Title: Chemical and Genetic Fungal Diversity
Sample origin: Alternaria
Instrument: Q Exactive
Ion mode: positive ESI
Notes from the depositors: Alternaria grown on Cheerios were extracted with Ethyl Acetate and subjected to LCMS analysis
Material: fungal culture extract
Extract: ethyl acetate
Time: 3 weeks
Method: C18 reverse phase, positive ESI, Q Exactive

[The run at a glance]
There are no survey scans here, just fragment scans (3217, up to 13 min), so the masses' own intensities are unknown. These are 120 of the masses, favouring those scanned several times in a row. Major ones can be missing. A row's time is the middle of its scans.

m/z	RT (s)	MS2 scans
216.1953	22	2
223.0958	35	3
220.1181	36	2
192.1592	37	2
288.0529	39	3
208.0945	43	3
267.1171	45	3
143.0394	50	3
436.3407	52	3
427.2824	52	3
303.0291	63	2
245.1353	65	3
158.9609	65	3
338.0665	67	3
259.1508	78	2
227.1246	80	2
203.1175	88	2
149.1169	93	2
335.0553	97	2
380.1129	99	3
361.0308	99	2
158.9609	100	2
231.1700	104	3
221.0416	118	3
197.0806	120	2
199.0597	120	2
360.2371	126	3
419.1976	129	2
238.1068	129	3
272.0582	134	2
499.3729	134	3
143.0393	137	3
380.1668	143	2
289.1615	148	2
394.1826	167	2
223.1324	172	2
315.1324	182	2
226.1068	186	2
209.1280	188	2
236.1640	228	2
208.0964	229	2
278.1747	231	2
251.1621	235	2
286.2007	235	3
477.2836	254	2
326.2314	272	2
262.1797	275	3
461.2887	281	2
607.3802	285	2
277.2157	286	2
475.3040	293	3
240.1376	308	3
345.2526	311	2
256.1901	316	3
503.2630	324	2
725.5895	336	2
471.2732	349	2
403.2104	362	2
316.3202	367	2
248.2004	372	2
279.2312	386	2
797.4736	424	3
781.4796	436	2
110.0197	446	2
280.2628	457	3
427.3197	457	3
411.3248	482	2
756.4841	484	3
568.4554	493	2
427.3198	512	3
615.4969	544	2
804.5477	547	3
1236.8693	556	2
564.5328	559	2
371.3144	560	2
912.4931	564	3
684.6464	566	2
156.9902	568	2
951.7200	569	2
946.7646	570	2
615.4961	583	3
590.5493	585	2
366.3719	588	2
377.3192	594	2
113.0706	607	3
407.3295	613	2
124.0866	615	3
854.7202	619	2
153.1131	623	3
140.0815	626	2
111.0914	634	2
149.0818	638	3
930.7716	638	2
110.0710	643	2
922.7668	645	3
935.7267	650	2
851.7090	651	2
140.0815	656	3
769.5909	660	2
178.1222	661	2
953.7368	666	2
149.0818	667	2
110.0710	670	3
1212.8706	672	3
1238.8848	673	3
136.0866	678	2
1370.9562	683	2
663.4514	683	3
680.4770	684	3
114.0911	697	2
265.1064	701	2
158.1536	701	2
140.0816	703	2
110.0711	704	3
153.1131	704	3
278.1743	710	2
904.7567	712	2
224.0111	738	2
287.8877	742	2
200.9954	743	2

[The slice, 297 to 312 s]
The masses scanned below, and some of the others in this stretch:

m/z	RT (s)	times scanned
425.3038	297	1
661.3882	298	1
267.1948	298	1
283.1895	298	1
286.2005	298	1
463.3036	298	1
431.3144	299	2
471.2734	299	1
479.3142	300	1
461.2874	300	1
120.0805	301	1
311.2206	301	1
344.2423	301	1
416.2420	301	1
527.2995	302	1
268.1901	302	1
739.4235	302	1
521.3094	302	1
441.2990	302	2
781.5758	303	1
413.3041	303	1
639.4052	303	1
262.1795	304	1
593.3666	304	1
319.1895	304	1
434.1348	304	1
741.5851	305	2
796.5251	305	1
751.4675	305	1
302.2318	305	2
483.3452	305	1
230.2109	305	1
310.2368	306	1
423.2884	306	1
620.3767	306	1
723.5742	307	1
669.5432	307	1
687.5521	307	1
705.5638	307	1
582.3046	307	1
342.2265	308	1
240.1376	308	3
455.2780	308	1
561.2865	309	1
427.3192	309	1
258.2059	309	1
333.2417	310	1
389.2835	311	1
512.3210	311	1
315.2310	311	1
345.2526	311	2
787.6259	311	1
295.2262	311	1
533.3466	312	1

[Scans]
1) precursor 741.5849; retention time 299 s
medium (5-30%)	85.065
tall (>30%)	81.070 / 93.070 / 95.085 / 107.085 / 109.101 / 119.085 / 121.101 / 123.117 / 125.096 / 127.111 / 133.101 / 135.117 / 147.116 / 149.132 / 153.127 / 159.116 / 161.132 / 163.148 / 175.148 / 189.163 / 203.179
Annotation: Ranked ion formulas (unconfirmed): C43H81O9+ 0.84. The first would be C43H80O9 as [M+H]+. Assuming C43H81O9+: assigned ions: 203.179 C15H23+, 189.163 C14H21+, 175.148 C13H19+, 163.148 C12H19+, 161.132 C12H17+, 159.116 C12H15+, 153.127 C10H17O+, 149.132 C11H17+, 147.116 C11H15+, 135.117 C10H15+, 133.101 C10H13+, 127.111 C8H15O+, 125.096 C8H13O+, 123.117 C9H15+, 119.085 C9H11+, 109.101 C8H13+, 107.085 C8H11+, 95.085 C7H11+, 93.070 C7H9+, 85.065 C5H9O+, 81.070 C6H9+. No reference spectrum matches.

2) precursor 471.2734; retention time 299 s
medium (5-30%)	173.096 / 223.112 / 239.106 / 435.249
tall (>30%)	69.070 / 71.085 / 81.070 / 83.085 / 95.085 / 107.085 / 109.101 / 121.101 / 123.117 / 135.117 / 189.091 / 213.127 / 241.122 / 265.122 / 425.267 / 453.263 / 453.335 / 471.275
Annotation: Composition C28H39O6+; not identified further. Estimated probability 0.99.
Assigned peaks: 69.070 = C5H9+; 71.085 = C5H11+; 81.070 = C6H9+; 83.085 = C6H11+; 95.085 = C7H11+; 107.085 = C8H11+; 109.101 = C8H13+; 123.117 = C9H15+; 135.117 = C10H15+; 173.096 = C12H13O+; 189.091 = C12H13O2+; 213.127 = C15H17O+; 223.112 = C16H15O+; 239.106 = C16H15O2+; 241.122 = C16H17O2+; 265.122 = C18H17O2+; 425.267 = C27H37O4+ (loss of CH2O2); 453.263 = C28H37O5+ (loss of H2O); 471.275 = C28H39O6+ precursor

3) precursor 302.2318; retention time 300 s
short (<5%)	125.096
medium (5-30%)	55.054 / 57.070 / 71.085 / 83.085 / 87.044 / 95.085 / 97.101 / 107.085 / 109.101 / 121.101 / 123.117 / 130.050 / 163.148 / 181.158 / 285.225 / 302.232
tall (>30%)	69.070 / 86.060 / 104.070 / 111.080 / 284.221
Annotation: Ion C16H32NO4+, likely [M+H]+ of C16H31NO4; structure open. Estimated probability 0.98.
Assigned peaks: 55.054 = C4H7+; 57.070 = C4H9+; 69.070 = C5H9+; 71.085 = C5H11+; 83.085 = C6H11+; 86.060 = C4H8NO+; 87.044 = C4H7O2+; 95.085 = C7H11+; 97.101 = C7H13+; 104.070 = C4H10NO2+; 107.085 = C8H11+; 109.101 = C8H13+; 111.080 = C7H11O+; 123.117 = C9H15+; 125.096 = C8H13O+; 130.050 = C5H8NO3+; 163.148 = C12H19+; 181.158 = C12H21O+; 284.221 = C16H30NO3+ (loss of H2O); 302.232 = C16H32NO4+ precursor

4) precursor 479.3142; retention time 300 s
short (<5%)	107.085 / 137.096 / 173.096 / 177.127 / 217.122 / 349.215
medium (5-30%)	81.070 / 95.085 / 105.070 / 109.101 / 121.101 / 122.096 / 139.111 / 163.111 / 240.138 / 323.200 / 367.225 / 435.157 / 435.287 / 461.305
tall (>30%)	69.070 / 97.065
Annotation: Precursor loses H2O to 461.305. Low-mass fragments fit 163.111 C11H15O+, 139.111 C9H15O+, 122.096 C8H12N+, 109.101 C8H13+, 105.070 C8H9+, 97.065 C6H9O+, 95.085 C7H11+, 81.070 C6H9+, 69.070 C5H9+. Ranked ion formulas (unconfirmed): C23H47N2O6S+ 0.18. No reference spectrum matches.

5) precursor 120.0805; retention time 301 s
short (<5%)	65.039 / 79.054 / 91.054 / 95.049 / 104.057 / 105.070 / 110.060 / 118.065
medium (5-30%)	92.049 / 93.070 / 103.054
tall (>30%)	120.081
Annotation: Composition C8H10N+; not identified further. Estimated probability 1.00.
Assigned peaks: 65.039 = C5H5+ (loss of C3H5N); 79.054 = C6H7+ (loss of C2H3N); 91.054 = C7H7+ (loss of CH3N); 92.049 = C6H6N+ (loss of C2H4); 93.070 = C7H9+ (loss of HCN); 103.054 = C8H7+ (loss of NH3); 120.081 = C8H10N+ precursor

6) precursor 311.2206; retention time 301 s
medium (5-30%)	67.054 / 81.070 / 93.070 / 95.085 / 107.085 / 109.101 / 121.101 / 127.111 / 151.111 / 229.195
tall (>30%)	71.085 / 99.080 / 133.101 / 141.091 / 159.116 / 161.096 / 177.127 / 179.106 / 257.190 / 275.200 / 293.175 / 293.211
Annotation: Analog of FA 18:2;O; mass difference +13.9793, +O -H2. So [M+H]+ of C18H30O4. The formula is firmer than the structure.
Assigned peaks: 67.054 = C5H7+; 71.085 = C5H11+; 81.070 = C6H9+; 93.070 = C7H9+; 95.085 = C7H11+; 99.080 = C6H11O+; 107.085 = C8H11+; 109.101 = C8H13+; 127.111 = C8H15O+; 133.101 = C10H13+; 141.091 = C8H13O2+; 151.111 = C10H15O+; 161.096 = C11H13O+; 177.127 = C12H17O+; 179.106 = C11H15O2+; 257.190 = C18H25O+ (loss of 3 H2O); 275.200 = C18H27O2+ (loss of 2 H2O); 293.211 = C18H29O3+ (loss of H2O)

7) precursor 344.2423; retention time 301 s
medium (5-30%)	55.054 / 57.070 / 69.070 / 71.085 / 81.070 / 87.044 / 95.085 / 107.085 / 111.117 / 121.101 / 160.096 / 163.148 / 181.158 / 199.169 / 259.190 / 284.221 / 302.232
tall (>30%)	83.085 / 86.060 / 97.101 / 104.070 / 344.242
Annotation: Composition C18H34NO5+; not identified further. Estimated probability 1.00.
Assigned peaks: 55.054 = C4H7+; 57.070 = C4H9+; 69.070 = C5H9+; 71.085 = C5H11+; 81.070 = C6H9+; 83.085 = C6H11+; 86.060 = C4H8NO+; 87.044 = C4H7O2+; 95.085 = C7H11+; 97.101 = C7H13+; 104.070 = C4H10NO2+; 107.085 = C8H11+; 111.117 = C8H15+; 160.096 = C7H14NO3+; 163.148 = C12H19+; 181.158 = C12H21O+; 199.169 = C12H23O2+; 259.190 = C14H27O4+ (loss of C4H7NO); 284.221 = C16H30NO3+ (loss of C2H4O2); 302.232 = C16H32NO4+ (loss of C2H2O); 344.242 = C18H34NO5+ precursor

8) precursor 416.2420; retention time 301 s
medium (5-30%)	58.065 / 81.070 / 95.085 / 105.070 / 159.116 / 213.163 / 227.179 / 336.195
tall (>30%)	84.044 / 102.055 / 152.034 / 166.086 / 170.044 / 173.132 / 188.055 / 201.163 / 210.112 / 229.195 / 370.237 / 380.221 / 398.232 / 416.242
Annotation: Ion C24H34NO5+, likely [M+H]+ of C24H33NO5; structure open. Estimated probability 0.98.
Assigned peaks: 58.065 = C3H8N+; 81.070 = C6H9+; 84.044 = C4H6NO+; 95.085 = C7H11+; 102.055 = C4H8NO2+; 105.070 = C8H9+; 152.034 = C7H6NO3+; 159.116 = C12H15+; 166.086 = C9H12NO2+; 170.044 = C7H8NO4+; 173.132 = C13H17+; 188.055 = C7H10NO5+; 201.163 = C15H21+; 210.112 = C11H16NO3+; 213.163 = C16H21+; 227.179 = C17H23+; 229.195 = C17H25+; 336.195 = C22H26NO2+; 370.237 = C23H32NO3+ (loss of CH2O2); 380.221 = C24H30NO3+ (loss of 2 H2O); 398.232 = C24H32NO4+ (loss of H2O); 416.242 = C24H34NO5+ precursor

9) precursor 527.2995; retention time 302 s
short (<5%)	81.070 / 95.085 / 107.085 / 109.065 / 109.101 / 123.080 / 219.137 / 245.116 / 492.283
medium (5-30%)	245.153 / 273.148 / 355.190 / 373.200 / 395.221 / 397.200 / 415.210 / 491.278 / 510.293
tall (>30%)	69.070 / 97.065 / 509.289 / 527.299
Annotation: Composition C31H43O7+; not identified further. Estimated probability 0.98.
Assigned peaks: 69.070 = C5H9+; 81.070 = C6H9+; 95.085 = C7H11+; 97.065 = C6H9O+; 107.085 = C8H11+; 109.065 = C7H9O+; 109.101 = C8H13+; 123.080 = C8H11O+; 219.137 = C14H19O2+; 245.116 = C15H17O3+; 245.153 = C16H21O2+; 273.148 = C17H21O3+; 355.190 = C22H27O4+; 373.200 = C22H29O5+; 395.221 = C25H31O4+; 397.200 = C24H29O5+; 415.210 = C24H31O6+; 491.278 = C31H39O5+ (loss of 2 H2O); 509.289 = C31H41O6+ (loss of H2O); 527.299 = C31H43O7+ precursor

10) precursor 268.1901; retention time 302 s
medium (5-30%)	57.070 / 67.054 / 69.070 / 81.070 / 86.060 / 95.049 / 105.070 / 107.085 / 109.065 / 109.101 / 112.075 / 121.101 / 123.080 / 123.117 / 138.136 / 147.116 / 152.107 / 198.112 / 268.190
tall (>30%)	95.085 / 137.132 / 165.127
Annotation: Composition C15H26NO3+; not identified further. Estimated probability 1.00.
Assigned peaks: 57.070 = C4H9+; 67.054 = C5H7+; 69.070 = C5H9+; 81.070 = C6H9+; 86.060 = C4H8NO+; 95.049 = C6H7O+; 95.085 = C7H11+; 105.070 = C8H9+; 107.085 = C8H11+; 109.065 = C7H9O+; 109.101 = C8H13+; 112.075 = C6H10NO+; 123.080 = C8H11O+; 123.117 = C9H15+; 137.132 = C10H17+; 147.116 = C11H15+; 152.107 = C9H14NO+; 165.127 = C11H17O+; 198.112 = C10H16NO3+ (loss of C5H10); 268.190 = C15H26NO3+ precursor

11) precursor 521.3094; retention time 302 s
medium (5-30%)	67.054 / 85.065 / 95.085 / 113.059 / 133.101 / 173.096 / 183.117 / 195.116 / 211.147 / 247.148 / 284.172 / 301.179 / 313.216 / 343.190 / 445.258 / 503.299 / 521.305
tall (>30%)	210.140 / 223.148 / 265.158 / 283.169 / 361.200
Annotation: Composition C29H45O8+; not identified further. Estimated probability 0.99.
Assigned peaks: 67.054 = C5H7+; 85.065 = C5H9O+; 95.085 = C7H11+; 113.059 = C6H9O2+; 133.101 = C10H13+; 173.096 = C12H13O+; 183.117 = C14H15+; 195.116 = C15H15+; 210.140 = C16H18+•; 211.147 = C16H19+; 223.148 = C17H19+; 247.148 = C19H19+; 265.158 = C19H21O+; 283.169 = C19H23O2+; 301.179 = C19H25O3+; 313.216 = C21H29O2+; 343.190 = C21H27O4+; 361.200 = C21H29O5+; 445.258 = C26H37O6+ (loss of C3H8O2); 503.299 = C29H43O7+ (loss of H2O); 521.305 = C29H45O8+ precursor

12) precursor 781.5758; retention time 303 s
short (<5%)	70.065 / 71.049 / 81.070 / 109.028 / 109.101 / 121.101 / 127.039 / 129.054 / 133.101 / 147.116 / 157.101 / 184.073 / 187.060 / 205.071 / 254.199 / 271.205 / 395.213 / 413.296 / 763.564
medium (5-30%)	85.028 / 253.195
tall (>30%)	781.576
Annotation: Precursor loses H2O to 763.564. Low-mass fragments fit 157.101 C12H13+, 147.116 C11H15+, 133.101 C10H13+, 129.054 C6H9O3+, 127.039 C6H7O3+, 109.101 C8H13+, 109.028 C6H5O2+, 85.028 C4H5O2+, 81.070 C6H9+, 71.049 C4H7O+, 70.065 C4H8N+. No formula scored well. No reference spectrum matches.

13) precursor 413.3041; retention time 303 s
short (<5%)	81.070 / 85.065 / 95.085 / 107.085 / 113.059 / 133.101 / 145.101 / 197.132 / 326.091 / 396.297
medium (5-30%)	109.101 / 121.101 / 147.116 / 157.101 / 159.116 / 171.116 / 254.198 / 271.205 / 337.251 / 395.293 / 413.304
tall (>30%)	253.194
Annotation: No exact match. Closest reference: diosgenin, CC1CCC2(OC1)OC1CC3C4CC=C5CC(O)CCC5(C)C4CCC3(C)C1C2C ([M+H-H2O]+ 397.3101), shifted by +15.9949 (+O). Ion formula C27H41O3+. The formula is firmer than the structure.
Assigned peaks: 81.070 = C6H9+; 95.085 = C7H11+; 107.085 = C8H11+; 109.101 = C8H13+; 133.101 = C10H13+; 145.101 = C11H13+; 147.116 = C11H15+; 157.101 = C12H13+; 159.116 = C12H15+; 171.116 = C13H15+; 253.194 = C19H25+; 271.205 = C19H27O+; 395.293 = C27H39O2+ (loss of H2O); 413.304 = C27H41O3+ precursor

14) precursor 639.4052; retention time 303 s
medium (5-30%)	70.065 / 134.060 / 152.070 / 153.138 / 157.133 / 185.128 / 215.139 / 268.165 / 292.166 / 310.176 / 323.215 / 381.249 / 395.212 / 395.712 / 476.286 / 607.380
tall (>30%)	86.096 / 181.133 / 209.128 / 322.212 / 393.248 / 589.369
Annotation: Best ion formula, uncertain: C31H55N6O8+. Estimated probability 0.68.
Assigned peaks: 70.065 = C4H8N+; 86.096 = C5H12N+; 134.060 = C8H8NO+; 152.070 = C8H10NO2+; 153.138 = C9H17N2+; 157.133 = C8H17N2O+; 181.133 = C10H17N2O+; 185.128 = C9H17N2O2+; 209.128 = C11H17N2O2+; 215.139 = C10H19N2O3+; 268.165 = C13H22N3O3+; 292.166 = C15H22N3O3+; 310.176 = C15H24N3O4+; 322.212 = C17H28N3O3+; 381.249 = C19H33N4O4+; 395.212 = C15H31N4O8+; 476.286 = C24H38N5O5+; 589.369 = C30H49N6O6+; 607.380 = C30H51N6O7+ (loss of CH4O)

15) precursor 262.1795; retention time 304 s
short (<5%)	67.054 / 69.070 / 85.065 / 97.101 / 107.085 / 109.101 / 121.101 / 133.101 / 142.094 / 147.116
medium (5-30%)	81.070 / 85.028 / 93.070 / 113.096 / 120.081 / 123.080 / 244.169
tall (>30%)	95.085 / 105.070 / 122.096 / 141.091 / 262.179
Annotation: Composition C16H24NO2+; not identified further. Estimated probability 1.00.
Assigned peaks: 81.070 = C6H9+; 85.028 = C4H5O2+; 93.070 = C7H9+; 95.085 = C7H11+; 105.070 = C8H9+; 113.096 = C7H13O+; 120.081 = C8H10N+; 122.096 = C8H12N+; 123.080 = C8H11O+; 141.091 = C8H13O2+; 244.169 = C16H22NO+ (loss of H2O); 262.179 = C16H24NO2+ precursor

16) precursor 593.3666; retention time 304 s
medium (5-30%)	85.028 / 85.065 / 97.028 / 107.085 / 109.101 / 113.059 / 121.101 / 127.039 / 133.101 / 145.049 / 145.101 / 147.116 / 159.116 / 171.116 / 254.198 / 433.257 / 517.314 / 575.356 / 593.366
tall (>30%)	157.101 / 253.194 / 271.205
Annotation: Composition C33H53O9+; not identified further. Estimated probability 1.00.
Assigned peaks: 85.028 = C4H5O2+; 85.065 = C5H9O+; 97.028 = C5H5O2+; 107.085 = C8H11+; 109.101 = C8H13+; 113.059 = C6H9O2+; 127.039 = C6H7O3+; 133.101 = C10H13+; 145.049 = C6H9O4+; 145.101 = C11H13+; 147.116 = C11H15+; 157.101 = C12H13+; 159.116 = C12H15+; 171.116 = C13H15+; 253.194 = C19H25+; 271.205 = C19H27O+; 433.257 = C25H37O6+; 517.314 = C30H45O7+ (loss of C3H8O2); 575.356 = C33H51O8+ (loss of H2O); 593.366 = C33H53O9+ precursor

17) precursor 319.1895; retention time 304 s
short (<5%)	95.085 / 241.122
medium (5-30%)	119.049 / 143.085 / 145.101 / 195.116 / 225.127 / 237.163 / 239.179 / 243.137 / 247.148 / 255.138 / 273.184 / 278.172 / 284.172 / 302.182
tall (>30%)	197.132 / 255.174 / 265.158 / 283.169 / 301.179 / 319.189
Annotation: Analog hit: Scalesin | C=C1C(=O)OC2C1CCC(=C)C1CCC(O)(CO)C12 | [M+H]+ | delta +54.0470 | +C4H6. So [M+H]+ of C19H26O4. The scaffold is a hypothesis.
Assigned peaks: 143.085 = C11H11+; 197.132 = C15H17+; 237.163 = C18H21+; 241.122 = C16H17O2+; 255.138 = C17H19O2+; 255.174 = C18H23O+ (loss of CH2O2 + H2O); 265.158 = C19H21O+ (loss of 3 H2O); 273.184 = C18H25O2+ (loss of CH2O2); 283.169 = C19H23O2+ (loss of 2 H2O); 301.179 = C19H25O3+ (loss of H2O); 319.189 = C19H27O4+ precursor

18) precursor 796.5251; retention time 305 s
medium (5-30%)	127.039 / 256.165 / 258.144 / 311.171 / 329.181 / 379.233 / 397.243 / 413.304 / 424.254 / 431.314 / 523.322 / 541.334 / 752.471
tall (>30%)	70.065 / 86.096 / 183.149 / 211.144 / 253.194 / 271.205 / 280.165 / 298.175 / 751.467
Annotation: Precursor loses C2H7N to 751.467. Low-mass fragments fit 127.039 C6H7O3+, 86.096 C5H12N+, 70.065 C4H8N+. No formula scored well. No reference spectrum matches.

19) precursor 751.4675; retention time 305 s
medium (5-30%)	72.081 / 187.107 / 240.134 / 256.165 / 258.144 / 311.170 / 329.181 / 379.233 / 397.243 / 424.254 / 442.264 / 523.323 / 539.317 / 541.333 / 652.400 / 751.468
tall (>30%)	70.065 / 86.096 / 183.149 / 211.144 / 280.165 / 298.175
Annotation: Low-mass fragments fit 86.096 C5H12N+, 72.081 C4H10N+, 70.065 C4H8N+. No formula scored well. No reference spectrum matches.

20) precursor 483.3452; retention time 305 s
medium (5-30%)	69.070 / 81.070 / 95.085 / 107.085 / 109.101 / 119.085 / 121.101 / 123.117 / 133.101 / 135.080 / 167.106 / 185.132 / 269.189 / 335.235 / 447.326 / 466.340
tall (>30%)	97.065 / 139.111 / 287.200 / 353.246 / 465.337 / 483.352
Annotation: Composition C31H47O4+; not identified further. Estimated probability 1.00.
Assigned peaks: 69.070 = C5H9+; 81.070 = C6H9+; 95.085 = C7H11+; 97.065 = C6H9O+; 107.085 = C8H11+; 109.101 = C8H13+; 119.085 = C9H11+; 123.117 = C9H15+; 133.101 = C10H13+; 135.080 = C9H11O+; 139.111 = C9H15O+; 167.106 = C10H15O2+; 185.132 = C14H17+; 269.189 = C19H25O+; 287.200 = C19H27O2+; 335.235 = C24H31O+; 353.246 = C24H33O2+; 447.326 = C31H43O2+ (loss of 2 H2O); 465.337 = C31H45O3+ (loss of H2O)

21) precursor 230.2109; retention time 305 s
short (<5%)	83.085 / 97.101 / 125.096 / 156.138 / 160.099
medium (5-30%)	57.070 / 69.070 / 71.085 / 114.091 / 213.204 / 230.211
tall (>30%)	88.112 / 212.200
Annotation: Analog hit: 3-hydroxylauroyl amylamine | CCCCCCCCCC(O)CC(=O)NCCCCC | [M+H]+ | delta -56.0626 | -C4H8. Ion C13H28NO2+, neutral C13H27NO2. Reads as C4H8 fewer (shorter chain).
Assigned peaks: 57.070 = C4H9+; 69.070 = C5H9+; 71.085 = C5H11+; 83.085 = C6H11+; 88.112 = C5H14N+; 97.101 = C7H13+; 114.091 = C6H12NO+; 125.096 = C8H13O+; 156.138 = C9H18NO+ (loss of C4H10O); 212.200 = C13H26NO+ (loss of H2O); 230.211 = C13H28NO2+ precursor

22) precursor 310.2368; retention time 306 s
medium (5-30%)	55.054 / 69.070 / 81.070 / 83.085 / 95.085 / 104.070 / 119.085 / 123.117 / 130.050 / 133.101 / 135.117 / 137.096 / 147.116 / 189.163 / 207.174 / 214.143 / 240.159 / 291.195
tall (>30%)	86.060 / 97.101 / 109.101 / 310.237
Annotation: Composition C18H32NO3+; not identified further. Estimated probability 1.00.
Assigned peaks: 55.054 = C4H7+; 69.070 = C5H9+; 81.070 = C6H9+; 83.085 = C6H11+; 86.060 = C4H8NO+; 95.085 = C7H11+; 97.101 = C7H13+; 104.070 = C4H10NO2+; 109.101 = C8H13+; 119.085 = C9H11+; 123.117 = C9H15+; 130.050 = C5H8NO3+; 133.101 = C10H13+; 135.117 = C10H15+; 137.096 = C9H13O+; 147.116 = C11H15+; 189.163 = C14H21+; 207.174 = C14H23O+; 214.143 = C11H20NO3+ (loss of C7H12); 240.159 = C13H22NO3+ (loss of C5H10); 310.237 = C18H32NO3+ precursor

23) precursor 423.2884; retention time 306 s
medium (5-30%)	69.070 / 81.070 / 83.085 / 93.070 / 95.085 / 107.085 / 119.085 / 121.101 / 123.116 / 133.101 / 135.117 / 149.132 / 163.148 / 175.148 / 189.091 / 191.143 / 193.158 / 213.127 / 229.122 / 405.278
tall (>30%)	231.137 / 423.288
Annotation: Composition C28H39O3+; not identified further. Estimated probability 1.00.
Assigned peaks: 69.070 = C5H9+; 81.070 = C6H9+; 83.085 = C6H11+; 93.070 = C7H9+; 95.085 = C7H11+; 107.085 = C8H11+; 119.085 = C9H11+; 123.116 = C9H15+; 133.101 = C10H13+; 135.117 = C10H15+; 149.132 = C11H17+; 163.148 = C12H19+; 175.148 = C13H19+; 189.091 = C12H13O2+; 191.143 = C13H19O+; 193.158 = C13H21O+; 213.127 = C15H17O+; 229.122 = C15H17O2+; 231.137 = C15H19O2+; 405.278 = C28H37O2+ (loss of H2O); 423.288 = C28H39O3+ precursor

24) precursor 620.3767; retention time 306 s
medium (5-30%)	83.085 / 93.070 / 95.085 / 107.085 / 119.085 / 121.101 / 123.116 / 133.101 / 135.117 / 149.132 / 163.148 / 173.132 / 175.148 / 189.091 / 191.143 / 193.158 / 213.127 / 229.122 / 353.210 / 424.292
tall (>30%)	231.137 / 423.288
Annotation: Best ion formula, uncertain: C34H54NO9+. This ion alone may not settle the call. Estimated probability 0.70.
Assigned peaks: 83.085 = C6H11+; 93.070 = C7H9+; 95.085 = C7H11+; 107.085 = C8H11+; 119.085 = C9H11+; 123.116 = C9H15+; 133.101 = C10H13+; 135.117 = C10H15+; 149.132 = C11H17+; 163.148 = C12H19+; 173.132 = C13H17+; 175.148 = C13H19+; 189.091 = C12H13O2+; 191.143 = C13H19O+; 193.158 = C13H21O+; 213.127 = C15H17O+; 229.122 = C15H17O2+; 231.137 = C15H19O2+; 353.210 = C23H29O3+; 423.288 = C28H39O3+

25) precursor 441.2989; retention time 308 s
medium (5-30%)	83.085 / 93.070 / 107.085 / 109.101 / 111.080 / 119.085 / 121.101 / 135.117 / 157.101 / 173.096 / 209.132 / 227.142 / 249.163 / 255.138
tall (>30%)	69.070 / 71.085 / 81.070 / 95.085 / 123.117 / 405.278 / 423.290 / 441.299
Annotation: Composition C28H41O4+; not identified further. Estimated probability 0.99.
Assigned peaks: 69.070 = C5H9+; 71.085 = C5H11+; 81.070 = C6H9+; 83.085 = C6H11+; 93.070 = C7H9+; 95.085 = C7H11+; 107.085 = C8H11+; 109.101 = C8H13+; 111.080 = C7H11O+; 119.085 = C9H11+; 123.117 = C9H15+; 135.117 = C10H15+; 157.101 = C12H13+; 173.096 = C12H13O+; 209.132 = C16H17+; 227.142 = C16H19O+; 249.163 = C19H21+; 255.138 = C17H19O2+; 405.278 = C28H37O2+ (loss of 2 H2O); 441.299 = C28H41O4+ precursor

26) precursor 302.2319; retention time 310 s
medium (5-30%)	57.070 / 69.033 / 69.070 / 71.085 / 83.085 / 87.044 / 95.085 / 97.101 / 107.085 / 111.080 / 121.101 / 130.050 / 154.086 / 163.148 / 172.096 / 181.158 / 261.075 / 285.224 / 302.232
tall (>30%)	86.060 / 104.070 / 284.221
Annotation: Ion C16H32NO4+, likely [M+H]+ of C16H31NO4; structure open. Estimated probability 0.98.
Assigned peaks: 57.070 = C4H9+; 69.033 = C4H5O+; 69.070 = C5H9+; 71.085 = C5H11+; 83.085 = C6H11+; 86.060 = C4H8NO+; 87.044 = C4H7O2+; 95.085 = C7H11+; 97.101 = C7H13+; 104.070 = C4H10NO2+; 107.085 = C8H11+; 111.080 = C7H11O+; 130.050 = C5H8NO3+; 154.086 = C8H12NO2+; 163.148 = C12H19+; 172.096 = C8H14NO3+; 181.158 = C12H21O+; 284.221 = C16H30NO3+ (loss of H2O); 302.232 = C16H32NO4+ precursor

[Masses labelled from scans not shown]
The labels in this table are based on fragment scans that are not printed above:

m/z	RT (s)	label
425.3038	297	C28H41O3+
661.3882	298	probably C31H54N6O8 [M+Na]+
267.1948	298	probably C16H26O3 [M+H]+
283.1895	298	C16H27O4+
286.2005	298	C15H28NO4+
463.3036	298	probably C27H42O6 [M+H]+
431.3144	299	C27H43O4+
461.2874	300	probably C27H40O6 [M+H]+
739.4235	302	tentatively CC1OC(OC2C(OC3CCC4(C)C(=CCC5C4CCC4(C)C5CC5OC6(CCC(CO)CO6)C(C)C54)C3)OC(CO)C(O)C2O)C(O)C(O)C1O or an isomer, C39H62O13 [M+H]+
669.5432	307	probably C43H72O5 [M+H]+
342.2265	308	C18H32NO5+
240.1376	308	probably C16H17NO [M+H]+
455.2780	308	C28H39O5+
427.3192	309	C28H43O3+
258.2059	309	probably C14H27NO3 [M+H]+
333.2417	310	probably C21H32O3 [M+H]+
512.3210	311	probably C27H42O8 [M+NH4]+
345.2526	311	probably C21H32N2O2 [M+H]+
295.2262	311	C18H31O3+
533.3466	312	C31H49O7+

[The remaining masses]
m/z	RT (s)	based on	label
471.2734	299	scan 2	C28H39O6+
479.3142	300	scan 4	unlabelled
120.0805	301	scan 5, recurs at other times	C8H10N+ (perhaps background, or a peak's tail)
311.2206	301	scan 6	probably C18H30O4 [M+H]+
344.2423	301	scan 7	C18H34NO5+
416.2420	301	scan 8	probably C24H33NO5 [M+H]+
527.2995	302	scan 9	C31H43O7+
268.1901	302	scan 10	C15H26NO3+
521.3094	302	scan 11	C29H45O8+
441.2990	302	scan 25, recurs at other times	C28H41O4+ (perhaps background, or a peak's tail)
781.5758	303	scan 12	unlabelled
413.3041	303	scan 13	C27H41O3+
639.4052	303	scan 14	tentatively C31H55N6O8+
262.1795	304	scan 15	C16H24NO2+
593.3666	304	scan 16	C33H53O9+
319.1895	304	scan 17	probably C19H26O4 [M+H]+
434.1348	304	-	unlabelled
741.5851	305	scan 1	unlabelled
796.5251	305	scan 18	unlabelled
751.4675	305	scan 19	unlabelled
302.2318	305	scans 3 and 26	probably C16H31NO4 [M+H]+
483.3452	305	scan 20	C31H47O4+
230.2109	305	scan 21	probably C13H27NO2 [M+H]+
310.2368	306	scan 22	C18H32NO3+
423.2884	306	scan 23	C28H39O3+
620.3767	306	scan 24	tentatively C34H54NO9+
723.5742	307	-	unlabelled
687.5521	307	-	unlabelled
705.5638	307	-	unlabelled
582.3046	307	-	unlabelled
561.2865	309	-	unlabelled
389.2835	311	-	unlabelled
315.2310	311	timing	probably [M+H-H2O]+ of the molecule that gives 333.2417 (C21H32O3)
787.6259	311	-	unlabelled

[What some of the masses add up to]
- At 310 s, 2 masses probably come from one molecule, C21H32O3: 333.2417 [M+H]+ and 315.2310 [M+H-H2O]+.